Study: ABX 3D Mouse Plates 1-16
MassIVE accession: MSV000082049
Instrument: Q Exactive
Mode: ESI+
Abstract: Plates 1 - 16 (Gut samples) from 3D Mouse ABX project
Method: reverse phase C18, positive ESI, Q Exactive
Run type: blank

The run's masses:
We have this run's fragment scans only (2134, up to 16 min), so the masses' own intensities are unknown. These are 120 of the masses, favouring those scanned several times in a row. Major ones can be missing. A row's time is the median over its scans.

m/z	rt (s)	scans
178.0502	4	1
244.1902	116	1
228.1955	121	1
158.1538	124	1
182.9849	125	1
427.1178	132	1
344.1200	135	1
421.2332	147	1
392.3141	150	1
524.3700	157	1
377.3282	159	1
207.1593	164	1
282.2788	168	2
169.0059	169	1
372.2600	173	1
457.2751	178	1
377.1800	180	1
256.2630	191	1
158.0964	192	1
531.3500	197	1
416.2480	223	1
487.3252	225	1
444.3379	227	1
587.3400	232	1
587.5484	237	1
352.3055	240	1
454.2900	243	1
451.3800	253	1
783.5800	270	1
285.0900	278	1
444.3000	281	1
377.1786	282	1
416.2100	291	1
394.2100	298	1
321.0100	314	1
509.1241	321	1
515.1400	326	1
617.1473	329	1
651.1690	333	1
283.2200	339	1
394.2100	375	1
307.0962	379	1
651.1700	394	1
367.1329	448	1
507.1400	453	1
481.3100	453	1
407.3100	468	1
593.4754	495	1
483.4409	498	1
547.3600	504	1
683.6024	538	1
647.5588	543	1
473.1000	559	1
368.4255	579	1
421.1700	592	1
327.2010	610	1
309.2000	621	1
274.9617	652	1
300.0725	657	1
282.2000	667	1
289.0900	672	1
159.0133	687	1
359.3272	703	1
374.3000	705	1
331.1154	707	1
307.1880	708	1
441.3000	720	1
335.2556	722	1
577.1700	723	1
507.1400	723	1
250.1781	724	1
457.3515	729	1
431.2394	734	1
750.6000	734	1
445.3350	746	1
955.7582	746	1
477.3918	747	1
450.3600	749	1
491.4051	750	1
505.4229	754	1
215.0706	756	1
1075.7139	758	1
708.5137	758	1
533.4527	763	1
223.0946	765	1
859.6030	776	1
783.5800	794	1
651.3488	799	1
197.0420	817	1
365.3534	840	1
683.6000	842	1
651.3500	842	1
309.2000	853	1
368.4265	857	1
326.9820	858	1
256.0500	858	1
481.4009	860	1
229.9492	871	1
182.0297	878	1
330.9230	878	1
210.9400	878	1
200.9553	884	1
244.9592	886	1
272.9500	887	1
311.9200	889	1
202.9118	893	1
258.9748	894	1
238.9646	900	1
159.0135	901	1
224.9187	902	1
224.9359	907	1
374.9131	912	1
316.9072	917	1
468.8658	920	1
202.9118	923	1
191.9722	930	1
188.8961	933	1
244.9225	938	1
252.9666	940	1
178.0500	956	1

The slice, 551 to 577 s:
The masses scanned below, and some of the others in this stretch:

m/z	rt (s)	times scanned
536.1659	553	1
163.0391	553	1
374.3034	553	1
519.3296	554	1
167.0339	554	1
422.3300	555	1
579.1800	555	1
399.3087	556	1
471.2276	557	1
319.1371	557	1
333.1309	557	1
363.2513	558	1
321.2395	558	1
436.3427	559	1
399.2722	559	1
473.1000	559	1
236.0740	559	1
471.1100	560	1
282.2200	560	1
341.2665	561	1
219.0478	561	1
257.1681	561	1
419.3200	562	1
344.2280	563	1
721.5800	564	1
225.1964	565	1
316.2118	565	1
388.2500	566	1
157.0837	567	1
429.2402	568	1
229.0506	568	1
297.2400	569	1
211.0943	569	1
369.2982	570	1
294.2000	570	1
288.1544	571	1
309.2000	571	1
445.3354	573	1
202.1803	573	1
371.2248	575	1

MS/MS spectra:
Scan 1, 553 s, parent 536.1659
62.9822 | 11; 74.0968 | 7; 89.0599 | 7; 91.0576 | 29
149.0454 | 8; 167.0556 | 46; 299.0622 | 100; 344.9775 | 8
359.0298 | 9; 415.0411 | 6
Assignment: Reads as siloxane background ion. (p = 0.95)

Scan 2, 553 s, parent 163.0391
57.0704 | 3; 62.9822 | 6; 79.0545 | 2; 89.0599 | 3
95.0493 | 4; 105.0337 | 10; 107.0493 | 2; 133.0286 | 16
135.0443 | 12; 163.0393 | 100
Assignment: Composition C9H7O3+; not identified further. (p = 1.00).
Peak assignments: 163.0393 precursor | 135.0443 C8H7O2+ (loss of CO) | 133.0286 C8H5O2+ (loss of CH2O) | 107.0493 C7H7O+ (loss of C2O2) | 105.0337 C7H5O+ (loss of C2H2O2) | 79.0545 C6H7+ (loss of C3O3)

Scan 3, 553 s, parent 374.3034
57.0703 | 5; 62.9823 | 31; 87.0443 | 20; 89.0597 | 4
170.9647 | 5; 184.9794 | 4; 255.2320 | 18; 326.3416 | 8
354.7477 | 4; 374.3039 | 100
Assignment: By mass alone: 89.0597 C4H9O2+, 87.0443 C4H7O2+, 57.0703 C4H9+.

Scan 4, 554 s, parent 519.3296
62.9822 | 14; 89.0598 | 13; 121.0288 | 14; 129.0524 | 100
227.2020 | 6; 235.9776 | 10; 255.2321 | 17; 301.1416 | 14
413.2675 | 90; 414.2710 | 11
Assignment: Tentative composition C28H48NaO7+. (p = 0.53).
Peak assignments: 301.1416 C16H22NaO4+ | 255.2321 C16H31O2+ | 227.2020 C14H27O2+ | 129.0524 C4H10NaO3+

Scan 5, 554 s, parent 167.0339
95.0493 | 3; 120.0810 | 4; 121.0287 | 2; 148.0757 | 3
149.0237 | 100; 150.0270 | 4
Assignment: Ion C8H7O4+, likely [M+H]+ of C8H6O4; structure open. (p = 0.99).
Peak assignments: 149.0237 C8H5O3+ (loss of H2O)

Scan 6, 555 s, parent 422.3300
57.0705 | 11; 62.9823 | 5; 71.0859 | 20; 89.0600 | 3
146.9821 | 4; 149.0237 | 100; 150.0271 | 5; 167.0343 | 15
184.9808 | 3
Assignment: Ion C25H44NO4+, likely [M+NH4]+ of C25H40O4; structure open. (p = 0.93). Likely class: Benzene and substituted derivatives.
Peak assignments: 167.0343 C8H7O4+ | 149.0237 C8H5O3+ | 71.0859 C5H11+ | 57.0705 C4H9+

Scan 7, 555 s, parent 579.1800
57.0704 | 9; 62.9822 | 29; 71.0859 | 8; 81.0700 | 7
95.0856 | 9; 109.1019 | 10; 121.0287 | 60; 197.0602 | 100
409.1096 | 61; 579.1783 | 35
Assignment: Tentative composition C38H27O6+. (p = 0.51).
Peak assignments: 579.1783 precursor | 409.1096 C26H17O5+ | 197.0602 C13H9O2+ | 95.0856 C7H11+ | 81.0700 C6H9+ | 57.0704 C4H9+

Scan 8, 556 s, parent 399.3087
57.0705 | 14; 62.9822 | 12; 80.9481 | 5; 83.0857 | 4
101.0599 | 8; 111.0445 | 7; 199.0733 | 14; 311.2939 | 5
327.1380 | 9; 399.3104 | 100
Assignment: By mass alone: 83.0857 C6H11+, 57.0705 C4H9+.

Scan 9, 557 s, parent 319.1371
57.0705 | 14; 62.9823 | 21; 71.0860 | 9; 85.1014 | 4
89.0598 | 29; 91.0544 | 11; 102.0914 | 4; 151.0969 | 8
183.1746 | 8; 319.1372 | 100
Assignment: Tentative composition C14H23O8+. This spectrum alone may not be enough to confirm it. (p = 0.74).
Chance of each structure for C14H22O8 [M+H]+: Acetyltriethyl citrate, CCOC(=O)CC(CC(=O)OCC)(OC(C)=O)C(=O)OCC: 0.48 | CCOC(=O)CC(CC(=O)OC(C)=O)(OCC)C(=O)OCC: 0.06 | not listed: 0.46
Peak assignments: 319.1372 precursor | 151.0969 C6H15O4+ | 91.0544 C7H7+ | 89.0598 C4H9O2+ | 85.1014 C6H13+ | 71.0860 C5H11+ | 57.0705 C4H9+

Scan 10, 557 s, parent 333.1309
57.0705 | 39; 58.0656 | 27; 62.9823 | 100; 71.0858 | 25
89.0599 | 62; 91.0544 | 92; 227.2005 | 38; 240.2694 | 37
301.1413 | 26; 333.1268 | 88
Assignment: By mass alone: 91.0544 C7H7+, 89.0599 C4H9O2+, 71.0858 C5H11+, 58.0656 C3H8N+, 57.0705 C4H9+.

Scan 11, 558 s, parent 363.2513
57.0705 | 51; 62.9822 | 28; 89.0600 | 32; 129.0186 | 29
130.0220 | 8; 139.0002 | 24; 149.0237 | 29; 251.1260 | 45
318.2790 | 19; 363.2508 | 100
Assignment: Tentative composition C22H35O4+. (p = 0.57).
Chance of each structure for C22H34O4 [M+H]+: Hexyl octyl phthalate, CCCCCCCCOC(=O)c1ccccc1C(=O)OCCCCCC: 0.06 | Diisoheptyl phthalate, CC(C)CCCCOC(=O)c1ccccc1C(=O)OCCCCC(C)C: 0.05 | not listed: 0.89
Peak assignments: 363.2508 precursor | 149.0237 C8H5O3+ | 129.0186 C5H5O4+ | 57.0705 C4H9+

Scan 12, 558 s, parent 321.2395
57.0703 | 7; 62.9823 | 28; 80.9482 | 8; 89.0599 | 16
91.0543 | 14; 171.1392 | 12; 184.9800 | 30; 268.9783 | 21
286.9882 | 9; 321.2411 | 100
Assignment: Tentative composition C18H34NaO3+. This spectrum alone may not be enough to confirm it.

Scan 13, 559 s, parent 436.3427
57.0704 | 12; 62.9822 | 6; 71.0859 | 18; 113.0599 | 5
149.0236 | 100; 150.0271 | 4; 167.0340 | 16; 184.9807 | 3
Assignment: Ion C26H46NO4+, likely [M+NH4]+ of C26H42O4; structure open. (p = 0.95). Likely class: Benzene and substituted derivatives.
Peak assignments: 167.0340 C8H7O4+ | 149.0236 C8H5O3+ | 113.0599 C6H9O2+ | 71.0859 C5H11+ | 57.0704 C4H9+

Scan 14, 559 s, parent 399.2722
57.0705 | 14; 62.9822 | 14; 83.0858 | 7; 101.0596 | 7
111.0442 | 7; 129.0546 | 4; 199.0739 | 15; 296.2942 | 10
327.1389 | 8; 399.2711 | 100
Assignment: By mass alone: 83.0858 C6H11+, 57.0705 C4H9+.

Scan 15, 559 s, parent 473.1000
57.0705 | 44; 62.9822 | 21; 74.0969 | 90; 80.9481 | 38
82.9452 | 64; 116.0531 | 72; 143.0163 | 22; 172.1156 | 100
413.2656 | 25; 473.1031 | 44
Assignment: By mass alone: 74.0969 C4H12N+, 57.0705 C4H9+.

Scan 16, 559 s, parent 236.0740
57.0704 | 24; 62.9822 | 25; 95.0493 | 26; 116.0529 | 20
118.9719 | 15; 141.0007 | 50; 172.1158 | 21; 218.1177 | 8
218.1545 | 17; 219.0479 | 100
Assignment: Ion C12H14NO2S+, likely [M+H]+ of C12H13NO2S; structure open. (p = 0.90).
Peak assignments: 219.0479 C12H11O2S+ (loss of NH3) | 141.0007 C6H5O2S+ (loss of C6H9N) | 116.0529 C5H10NS+ | 95.0493 C6H7O+ | 57.0704 C4H9+

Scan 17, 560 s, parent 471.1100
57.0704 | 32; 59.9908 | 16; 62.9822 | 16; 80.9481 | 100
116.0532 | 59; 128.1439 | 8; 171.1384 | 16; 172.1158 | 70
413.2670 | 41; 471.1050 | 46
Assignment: By mass alone: 128.1439 C8H18N+, 57.0704 C4H9+.

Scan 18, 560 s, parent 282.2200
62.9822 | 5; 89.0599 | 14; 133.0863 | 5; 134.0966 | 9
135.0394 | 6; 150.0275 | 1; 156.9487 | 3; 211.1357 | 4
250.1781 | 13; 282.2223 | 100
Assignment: By mass alone: 134.0966 C9H12N+.

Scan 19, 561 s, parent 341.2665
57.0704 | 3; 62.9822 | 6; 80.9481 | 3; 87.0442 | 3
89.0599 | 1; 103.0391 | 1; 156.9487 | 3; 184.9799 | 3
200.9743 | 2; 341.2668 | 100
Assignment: By mass alone: 103.0391 C4H7O3+, 89.0599 C4H9O2+, 87.0442 C4H7O2+, 57.0704 C4H9+.

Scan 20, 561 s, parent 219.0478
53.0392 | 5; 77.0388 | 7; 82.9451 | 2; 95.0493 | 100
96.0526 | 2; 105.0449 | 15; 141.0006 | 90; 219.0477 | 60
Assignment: [M+H]+ of C12H10O2S, probably Diphenylsulfone, O=S(=O)(c1ccccc1)c1ccccc1. (p = 0.90). Likely class: Benzene and substituted derivatives.
Chance of each structure for C12H10O2S [M+H]+: Diphenylsulfone, O=S(=O)(c1ccccc1)c1ccccc1: 0.90 | not listed: 0.10
Peak assignments: 219.0477 precursor | 141.0006 C6H5O2S+ (piece *S(=O)(=O)c1ccccc1) | 95.0493 C6H7O+ | 77.0388 C6H5+ phenyl | 53.0392 C4H5+

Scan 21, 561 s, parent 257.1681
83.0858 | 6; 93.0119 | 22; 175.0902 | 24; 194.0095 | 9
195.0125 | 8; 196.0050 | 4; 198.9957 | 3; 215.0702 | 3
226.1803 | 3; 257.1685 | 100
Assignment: By mass alone: 83.0858 C6H11+.

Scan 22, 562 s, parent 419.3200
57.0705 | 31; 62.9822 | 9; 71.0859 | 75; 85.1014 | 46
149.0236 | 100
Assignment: Ranked ion formulas (unconfirmed): C23H47O4S+, score 0.46. By mass alone: 85.1014 C6H13+, 71.0859 C5H11+, 57.0705 C4H9+.

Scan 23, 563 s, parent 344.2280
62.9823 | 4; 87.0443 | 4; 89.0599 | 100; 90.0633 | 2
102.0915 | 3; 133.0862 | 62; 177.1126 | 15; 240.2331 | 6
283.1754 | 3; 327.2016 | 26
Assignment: [M+NH4]+ of C14H30O8: heptaethylene glycol, OCCOCCOCCOCCOCCOCCOCCO. (p = 0.96). Likely class: Organooxygen compounds.
Chance of each structure for C14H30O8 [M+NH4]+: heptaethylene glycol, OCCOCCOCCOCCOCCOCCOCCO: 0.96 | not listed: 0.04
Peak assignments: 327.2016 C14H31O8+ (loss of NH3) | 177.1126 C8H17O4+ (piece *CCOCCOCCOCCO) | 133.0862 C6H13O3+ (piece *CCOCCOCCO) | 89.0599 C4H9O2+ (piece *CCOCCO) | 87.0443 C4H7O2+

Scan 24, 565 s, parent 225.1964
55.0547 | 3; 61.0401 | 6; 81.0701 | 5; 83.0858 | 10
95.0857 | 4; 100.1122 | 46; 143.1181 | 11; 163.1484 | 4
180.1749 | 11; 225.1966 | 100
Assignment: Tentatively Dicyclohexylurea, O=C(NC1CCCCC1)NC1CCCCC1 or a related isomer (C13H24N2O, [M+H]+). (p = 0.69).
Chance of each structure for C13H24N2O [M+H]+: Dicyclohexylurea, O=C(NC1CCCCC1)NC1CCCCC1: 0.37 | not listed: 0.63
Peak assignments: 225.1966 precursor | 180.1749 C12H22N+ (loss of CH3NO) | 163.1484 C12H19+ (loss of CH6N2O) | 143.1181 C7H15N2O+ (loss of C6H10) | 100.1122 C6H14N+ | 95.0857 C7H11+ | 83.0858 C6H11+ | 81.0701 C6H9+ | 55.0547 C4H7+

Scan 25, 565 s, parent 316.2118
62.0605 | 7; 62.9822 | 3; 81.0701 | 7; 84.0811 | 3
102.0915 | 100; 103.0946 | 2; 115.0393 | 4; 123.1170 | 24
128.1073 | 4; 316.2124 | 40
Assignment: Ion C16H30NO5+, likely [M+H]+ of C16H29NO5; structure open. (p = 0.91). Likely class: Fatty Acyls.
Chance of each structure for C16H29NO5 [M+H]+: COC(=O)CCC(=O)OCCN1C(C)(C)CC(O)CC1(C)C: 0.11 | CC1(C)CC(OC(=O)CCCC(=O)O)CC(C)(C)N1CCO (in silico): 0.03 | COC(=O)CCC(=O)OC1CC(C)(C)N(CCO)C(C)(C)C1 (in silico): 0.03 | not listed: 0.83
Peak assignments: 316.2124 precursor | 128.1073 C7H14NO+ | 123.1170 C9H15+ | 115.0393 C5H7O3+ | 102.0915 C5H12NO+ | 81.0701 C6H9+ | 62.0605 C2H8NO+

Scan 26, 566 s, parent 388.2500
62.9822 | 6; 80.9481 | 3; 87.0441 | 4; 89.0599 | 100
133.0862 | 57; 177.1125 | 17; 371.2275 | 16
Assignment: Ranked ion formulas (unconfirmed): C20H38NO4S+, score 0.62. Assuming C20H38NO4S+: assigned ions: 371.2275 C20H35O4S+, 87.0441 C4H7O2+.

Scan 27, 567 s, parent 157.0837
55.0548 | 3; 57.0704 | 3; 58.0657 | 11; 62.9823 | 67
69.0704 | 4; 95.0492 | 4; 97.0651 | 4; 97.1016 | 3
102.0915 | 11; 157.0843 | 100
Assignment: No annotation.

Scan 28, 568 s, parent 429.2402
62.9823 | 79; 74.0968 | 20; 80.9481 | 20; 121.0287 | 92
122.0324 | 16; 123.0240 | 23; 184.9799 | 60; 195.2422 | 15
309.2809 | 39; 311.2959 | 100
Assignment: By mass alone: 74.0968 C4H12N+.

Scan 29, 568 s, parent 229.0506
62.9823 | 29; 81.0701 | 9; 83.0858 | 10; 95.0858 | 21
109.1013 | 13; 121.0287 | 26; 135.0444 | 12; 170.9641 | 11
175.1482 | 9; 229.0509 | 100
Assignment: Unknown.

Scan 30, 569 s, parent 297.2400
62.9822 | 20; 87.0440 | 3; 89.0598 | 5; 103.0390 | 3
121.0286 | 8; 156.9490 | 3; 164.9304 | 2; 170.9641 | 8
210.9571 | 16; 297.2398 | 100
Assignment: By mass alone: 89.0598 C4H9O2+, 87.0440 C4H7O2+.

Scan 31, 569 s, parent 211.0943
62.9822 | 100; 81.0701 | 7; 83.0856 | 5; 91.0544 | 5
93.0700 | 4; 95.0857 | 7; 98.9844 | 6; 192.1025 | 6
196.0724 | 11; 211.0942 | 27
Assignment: Tentative composition C9H16NaO4+. This spectrum alone may not be enough to confirm it.

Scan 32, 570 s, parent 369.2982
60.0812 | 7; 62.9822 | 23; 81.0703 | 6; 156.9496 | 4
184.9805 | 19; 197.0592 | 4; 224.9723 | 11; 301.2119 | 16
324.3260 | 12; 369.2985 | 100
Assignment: By mass alone: 81.0703 C6H9+, 60.0812 C3H10N+.

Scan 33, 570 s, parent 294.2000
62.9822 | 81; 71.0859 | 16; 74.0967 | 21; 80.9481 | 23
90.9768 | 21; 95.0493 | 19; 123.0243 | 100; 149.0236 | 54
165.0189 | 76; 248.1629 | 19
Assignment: By mass alone: 74.0967 C4H12N+, 71.0859 C5H11+.

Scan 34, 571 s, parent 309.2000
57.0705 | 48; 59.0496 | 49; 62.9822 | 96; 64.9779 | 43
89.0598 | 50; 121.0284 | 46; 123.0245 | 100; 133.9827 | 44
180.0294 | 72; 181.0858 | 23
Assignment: By mass alone: 89.0598 C4H9O2+, 59.0496 C3H7O+, 57.0705 C4H9+.

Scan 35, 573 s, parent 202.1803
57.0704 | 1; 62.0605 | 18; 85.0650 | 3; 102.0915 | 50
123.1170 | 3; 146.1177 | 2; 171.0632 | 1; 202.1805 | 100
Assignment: C11H23NO2, seen as [M+H]+. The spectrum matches 4-Hydroxy-1-(2-hydroxyethyl)-2,2,6,6-tetramethylpiperidine, CC1(C)CC(O)CC(C)(C)N1CCO (MSI level 2).
Peak assignments: 202.1805 precursor | 146.1177 C7H16NO2+ (loss of C4H8) | 123.1170 C9H15+ | 102.0915 C5H12NO+ | 85.0650 C5H9O+ | 62.0605 C2H8NO+

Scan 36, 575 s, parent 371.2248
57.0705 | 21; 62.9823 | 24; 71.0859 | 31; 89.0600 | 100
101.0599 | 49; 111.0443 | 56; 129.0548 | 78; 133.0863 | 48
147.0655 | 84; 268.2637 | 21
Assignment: Ranked ion formulas (unconfirmed): C20H35O4S+, score 0.36. By mass alone: 89.0600 C4H9O2+, 71.0859 C5H11+, 57.0705 C4H9+.

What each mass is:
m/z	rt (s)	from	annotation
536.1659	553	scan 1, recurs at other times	probably a siloxane background ion (perhaps background, or a peak's tail)
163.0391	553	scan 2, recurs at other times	C9H7O3+ (perhaps background, or a peak's tail)
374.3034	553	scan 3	unassigned
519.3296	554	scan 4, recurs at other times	tentatively C28H48NaO7+ (perhaps background, or a peak's tail)
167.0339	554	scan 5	probably C8H6O4 [M+H]+
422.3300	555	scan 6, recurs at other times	probably C25H40O4 [M+NH4]+ (perhaps background, or a peak's tail)
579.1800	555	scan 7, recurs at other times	tentatively C38H27O6+ (perhaps background, or a peak's tail)
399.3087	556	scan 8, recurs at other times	unassigned (perhaps background, or a peak's tail)
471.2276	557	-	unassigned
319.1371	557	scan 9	tentatively C14H23O8+
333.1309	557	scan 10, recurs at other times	unassigned (perhaps background, or a peak's tail)
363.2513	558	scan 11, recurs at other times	tentatively C22H35O4+ (perhaps background, or a peak's tail)
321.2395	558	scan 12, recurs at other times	tentatively C18H34NaO3+ (perhaps background, or a peak's tail)
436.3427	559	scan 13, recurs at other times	probably C26H42O4 [M+NH4]+ (perhaps background, or a peak's tail)
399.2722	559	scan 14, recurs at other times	unassigned (perhaps background, or a peak's tail)
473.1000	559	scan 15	unassigned
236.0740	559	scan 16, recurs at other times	probably C12H13NO2S [M+H]+ (perhaps background, or a peak's tail)
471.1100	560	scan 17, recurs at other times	unassigned (perhaps background, or a peak's tail)
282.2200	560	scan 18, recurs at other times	unassigned (perhaps background, or a peak's tail)
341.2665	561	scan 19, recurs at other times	unassigned (perhaps background, or a peak's tail)
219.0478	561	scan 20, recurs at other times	likely Diphenylsulfone, C12H10O2S [M+H]+, usually a lab contaminant (perhaps background, or a peak's tail)
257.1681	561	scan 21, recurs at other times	unassigned (perhaps background, or a peak's tail)
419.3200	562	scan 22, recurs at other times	unassigned (perhaps background, or a peak's tail)
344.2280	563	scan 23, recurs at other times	heptaethylene glycol, C14H30O8 [M+NH4]+, usually a lab contaminant (perhaps background, or a peak's tail)
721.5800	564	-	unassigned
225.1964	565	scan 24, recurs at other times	tentatively Dicyclohexylurea or an isomer, C13H24N2O [M+H]+, usually a lab contaminant (perhaps background, or a peak's tail)
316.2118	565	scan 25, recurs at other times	probably C16H29NO5 [M+H]+ (perhaps background, or a peak's tail)
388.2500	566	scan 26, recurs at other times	unassigned (perhaps background, or a peak's tail)
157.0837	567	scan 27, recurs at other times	unassigned (perhaps background, or a peak's tail)
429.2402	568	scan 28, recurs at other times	unassigned (perhaps background, or a peak's tail)
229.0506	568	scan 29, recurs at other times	unassigned (perhaps background, or a peak's tail)
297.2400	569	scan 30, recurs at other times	unassigned (perhaps background, or a peak's tail)
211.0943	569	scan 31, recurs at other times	tentatively C9H16NaO4+ (perhaps background, or a peak's tail)
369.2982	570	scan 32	unassigned
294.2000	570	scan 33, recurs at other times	unassigned (perhaps background, or a peak's tail)
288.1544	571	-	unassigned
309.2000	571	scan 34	unassigned
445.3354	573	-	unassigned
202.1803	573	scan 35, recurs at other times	putatively 4-Hydroxy-1-(2-hydroxyethyl)-2,2,6,6-tetramethylpiperidine, C11H23NO2 [M+H]+, usually a lab contaminant (perhaps background, or a peak's tail)
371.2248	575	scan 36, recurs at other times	unassigned (perhaps background, or a peak's tail)